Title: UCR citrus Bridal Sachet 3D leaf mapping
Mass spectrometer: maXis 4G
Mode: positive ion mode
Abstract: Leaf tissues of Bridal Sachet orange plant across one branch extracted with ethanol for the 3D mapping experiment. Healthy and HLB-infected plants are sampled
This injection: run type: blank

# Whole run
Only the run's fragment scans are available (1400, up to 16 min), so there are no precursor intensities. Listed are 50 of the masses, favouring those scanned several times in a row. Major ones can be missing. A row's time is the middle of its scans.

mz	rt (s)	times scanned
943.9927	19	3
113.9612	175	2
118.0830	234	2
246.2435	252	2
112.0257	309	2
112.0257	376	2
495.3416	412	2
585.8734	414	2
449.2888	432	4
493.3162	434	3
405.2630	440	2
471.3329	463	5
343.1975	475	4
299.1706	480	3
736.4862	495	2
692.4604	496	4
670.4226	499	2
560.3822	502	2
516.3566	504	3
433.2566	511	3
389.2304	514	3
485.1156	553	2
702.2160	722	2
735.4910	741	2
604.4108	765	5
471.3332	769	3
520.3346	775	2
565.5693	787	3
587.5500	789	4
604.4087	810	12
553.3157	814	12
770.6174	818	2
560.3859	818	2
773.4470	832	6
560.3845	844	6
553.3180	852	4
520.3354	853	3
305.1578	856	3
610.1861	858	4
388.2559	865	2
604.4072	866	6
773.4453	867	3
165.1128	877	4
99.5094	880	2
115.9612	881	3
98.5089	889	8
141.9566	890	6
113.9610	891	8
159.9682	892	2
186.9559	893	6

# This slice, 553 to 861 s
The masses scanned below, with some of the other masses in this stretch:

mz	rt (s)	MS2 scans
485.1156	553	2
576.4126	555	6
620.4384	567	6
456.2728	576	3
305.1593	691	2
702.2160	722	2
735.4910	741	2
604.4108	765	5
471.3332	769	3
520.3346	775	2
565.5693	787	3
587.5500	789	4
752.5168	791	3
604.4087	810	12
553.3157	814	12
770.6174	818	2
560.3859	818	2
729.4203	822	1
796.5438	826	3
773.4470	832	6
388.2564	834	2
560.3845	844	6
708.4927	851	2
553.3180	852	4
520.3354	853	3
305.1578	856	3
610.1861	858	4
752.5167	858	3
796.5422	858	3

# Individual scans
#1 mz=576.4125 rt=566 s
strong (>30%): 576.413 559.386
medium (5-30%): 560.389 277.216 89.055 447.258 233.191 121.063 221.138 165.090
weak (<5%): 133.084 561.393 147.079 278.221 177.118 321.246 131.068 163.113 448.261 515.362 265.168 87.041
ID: [M+NH4]+ of C30H54O9, probably Anapoe-X-114, CC(C)(C)CC(C)(C)c1ccc(OCCOCCOCCOCCOCCOCCOCCOCCO)cc1. Estimated probability 0.73. Class: Benzene and substituted derivatives.
Chance of each structure for C30H54O9 [M+NH4]+:
Anapoe-X-114, CC(C)(C)CC(C)(C)c1ccc(OCCOCCOCCOCCOCCOCCOCCOCCO)cc1 (73%)
CCCCCCCCc1ccc(OCCOCCOCCOCCOCCOCCOCCOCCO)cc1 (4%)
not listed (23%)
Fragment ions:
131.068: C6H11O3+
147.079: C10H11O+
221.138: C10H21O5+
447.258: C22H39O9+
559.386: C30H55O9+ (NH3 lost)
576.413: C30H58NO9+ (precursor)

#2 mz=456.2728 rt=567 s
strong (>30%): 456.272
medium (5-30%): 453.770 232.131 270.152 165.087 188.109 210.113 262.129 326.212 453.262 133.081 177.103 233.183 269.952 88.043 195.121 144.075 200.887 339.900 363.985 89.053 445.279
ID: By mass alone: 144.075 C5H10N3O2+. No confident formula. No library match.

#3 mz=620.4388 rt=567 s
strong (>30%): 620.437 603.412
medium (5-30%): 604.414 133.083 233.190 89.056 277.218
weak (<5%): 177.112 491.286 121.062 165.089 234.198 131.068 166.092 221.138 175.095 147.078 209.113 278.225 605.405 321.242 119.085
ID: [M+NH4]+ of C32H58O10; best candidate, uncertain: Igepal CA, CC(C)(C)CC(C)(C)c1ccc(OCCOCCOCCOCCOCCOCCOCCOCCOCCO)cc1. Estimated probability 0.58. Class: Benzene and substituted derivatives.
Chance of each structure for C32H58O10 [M+NH4]+:
Igepal CA, CC(C)(C)CC(C)(C)c1ccc(OCCOCCOCCOCCOCCOCCOCCOCCOCCO)cc1 (58%)
CCCCCCCCc1ccc(OCCOCCOCCOCCOCCOCCOCCOCCOCCO)cc1 (13%)
not listed (29%)
Fragment ions:
175.095: C8H15O4+
221.138: C10H21O5+
491.286: C24H43O10+
603.412: C32H59O10+ (NH3 lost)
620.437: C32H62NO10+ (precursor)

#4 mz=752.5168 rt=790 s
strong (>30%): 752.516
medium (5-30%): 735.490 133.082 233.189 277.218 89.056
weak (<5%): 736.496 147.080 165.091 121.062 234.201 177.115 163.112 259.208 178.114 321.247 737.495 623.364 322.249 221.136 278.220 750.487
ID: Composition C38H74NO13+; not identified further. Estimated probability 0.99.
Fragment ions:
147.080: C10H11O+
163.112: C11H15O+
221.136: C10H21O5+
623.364: C30H55O13+
735.490: C38H71O13+ (NH3 lost)
752.516: C38H74NO13+ (precursor)

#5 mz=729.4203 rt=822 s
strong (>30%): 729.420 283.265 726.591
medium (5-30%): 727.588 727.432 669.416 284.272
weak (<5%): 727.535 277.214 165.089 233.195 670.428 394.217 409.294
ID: C36H66KO12+; most likely C36H66O12 as [M+K]+. No structure assigned. Another ion of the same compound would help confirm this. Estimated probability 0.91.
Fragment ions:
283.265: C18H35O2+
729.420: C36H66KO12+ (precursor)

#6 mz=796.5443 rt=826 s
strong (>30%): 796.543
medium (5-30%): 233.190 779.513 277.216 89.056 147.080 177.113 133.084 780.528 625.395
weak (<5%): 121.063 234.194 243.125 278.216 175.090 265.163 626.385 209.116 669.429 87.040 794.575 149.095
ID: Composition C40H78NO14+; not identified further. Estimated probability 0.96.
Fragment ions:
147.080: C10H11O+
149.095: C10H13O+
209.116: C12H17O3+
265.163: C12H25O6+
779.513: C40H75O14+ (NH3 lost)
796.543: C40H78NO14+ (precursor)

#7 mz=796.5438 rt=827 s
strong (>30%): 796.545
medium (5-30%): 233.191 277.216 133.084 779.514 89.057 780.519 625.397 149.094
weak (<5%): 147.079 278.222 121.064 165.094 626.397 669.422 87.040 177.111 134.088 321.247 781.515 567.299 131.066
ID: Composition C40H78NO14+; not identified further. Estimated probability 0.96.
Fragment ions:
147.079: C10H11O+
149.094: C10H13O+
567.299: C26H47O13+
779.514: C40H75O14+ (NH3 lost)
796.545: C40H78NO14+ (precursor)

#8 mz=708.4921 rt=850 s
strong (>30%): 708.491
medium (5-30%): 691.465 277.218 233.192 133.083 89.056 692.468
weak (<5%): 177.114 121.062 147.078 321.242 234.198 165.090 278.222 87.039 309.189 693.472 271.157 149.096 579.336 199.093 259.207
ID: Composition C36H70NO12+; not identified further. Estimated probability 0.98.
Fragment ions:
149.096: C10H13O+
259.207: C18H27O+
309.189: C14H29O7+
321.242: C20H33O3+
579.336: C28H51O12+
691.465: C36H67O12+ (NH3 lost)
708.491: C36H70NO12+ (precursor)

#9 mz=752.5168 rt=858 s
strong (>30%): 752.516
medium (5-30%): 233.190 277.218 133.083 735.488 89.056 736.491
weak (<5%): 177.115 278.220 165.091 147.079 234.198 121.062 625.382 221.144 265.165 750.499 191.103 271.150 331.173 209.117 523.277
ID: Composition C38H74NO13+; not identified further. Estimated probability 0.99.
Fragment ions:
147.079: C10H11O+
209.117: C12H17O3+
265.165: C12H25O6+
331.173: C16H27O7+
523.277: C24H43O12+
625.382: C30H57O13+
735.488: C38H71O13+ (NH3 lost)
752.516: C38H74NO13+ (precursor)

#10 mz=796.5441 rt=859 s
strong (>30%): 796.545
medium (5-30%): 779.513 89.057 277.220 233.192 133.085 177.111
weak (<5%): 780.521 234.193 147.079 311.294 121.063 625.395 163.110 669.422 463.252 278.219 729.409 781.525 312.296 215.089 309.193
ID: Composition C40H78NO14+; not identified further. Estimated probability 0.96.
Fragment ions:
147.079: C10H11O+
163.110: C11H15O+
215.089: C10H15O5+
311.294: C20H39O2+
463.252: C22H39O10+
779.513: C40H75O14+ (NH3 lost)
796.545: C40H78NO14+ (precursor)

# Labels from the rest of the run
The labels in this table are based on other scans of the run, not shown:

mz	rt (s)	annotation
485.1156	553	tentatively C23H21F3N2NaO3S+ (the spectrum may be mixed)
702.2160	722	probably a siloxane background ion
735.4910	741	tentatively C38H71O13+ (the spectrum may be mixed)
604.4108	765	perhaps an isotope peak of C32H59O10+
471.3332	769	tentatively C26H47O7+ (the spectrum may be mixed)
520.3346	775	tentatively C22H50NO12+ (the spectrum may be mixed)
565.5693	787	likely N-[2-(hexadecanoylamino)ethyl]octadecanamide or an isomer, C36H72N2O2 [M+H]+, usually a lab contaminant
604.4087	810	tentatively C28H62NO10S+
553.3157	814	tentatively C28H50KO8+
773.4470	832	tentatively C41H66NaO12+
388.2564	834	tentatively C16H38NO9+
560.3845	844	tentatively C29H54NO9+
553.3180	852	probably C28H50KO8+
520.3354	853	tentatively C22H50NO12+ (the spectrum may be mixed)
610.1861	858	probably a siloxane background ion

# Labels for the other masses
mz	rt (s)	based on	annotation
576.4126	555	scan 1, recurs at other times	likely Anapoe-X-114, C30H54O9 [M+NH4]+, usually a lab contaminant (perhaps background, or a peak's tail)
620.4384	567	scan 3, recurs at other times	tentatively Igepal CA, C32H58O10 [M+NH4]+, usually a lab contaminant (perhaps background, or a peak's tail)
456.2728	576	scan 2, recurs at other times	unknown (perhaps background, or a peak's tail)
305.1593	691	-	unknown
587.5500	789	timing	probably [M+Na]+ of the molecule that gives 565.5693 (likely N-[2-(hexadecanoylamino)ethyl]octadecanamide or an isomer), usually a lab contaminant
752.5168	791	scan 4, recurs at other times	C38H74NO13+ (perhaps background, or a peak's tail)
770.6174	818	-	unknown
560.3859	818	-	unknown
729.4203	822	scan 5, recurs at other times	probably C36H66O12 [M+K]+ (perhaps background, or a peak's tail)
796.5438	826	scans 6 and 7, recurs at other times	C40H78NO14+ (perhaps background, or a peak's tail)
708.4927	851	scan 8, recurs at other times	C36H70NO12+ (perhaps background, or a peak's tail)
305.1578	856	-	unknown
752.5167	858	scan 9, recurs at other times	C38H74NO13+ (perhaps background, or a peak's tail)
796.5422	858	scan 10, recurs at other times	C40H78NO14+ (perhaps background, or a peak's tail)

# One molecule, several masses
- At 787 s, 2 masses probably come from one molecule, likely N-[2-(hexadecanoylamino)ethyl]octadecanamide or an isomer (C36H72N2O2), usually a lab contaminant: 565.5693 [M+H]+ and 587.5500 [M+Na]+.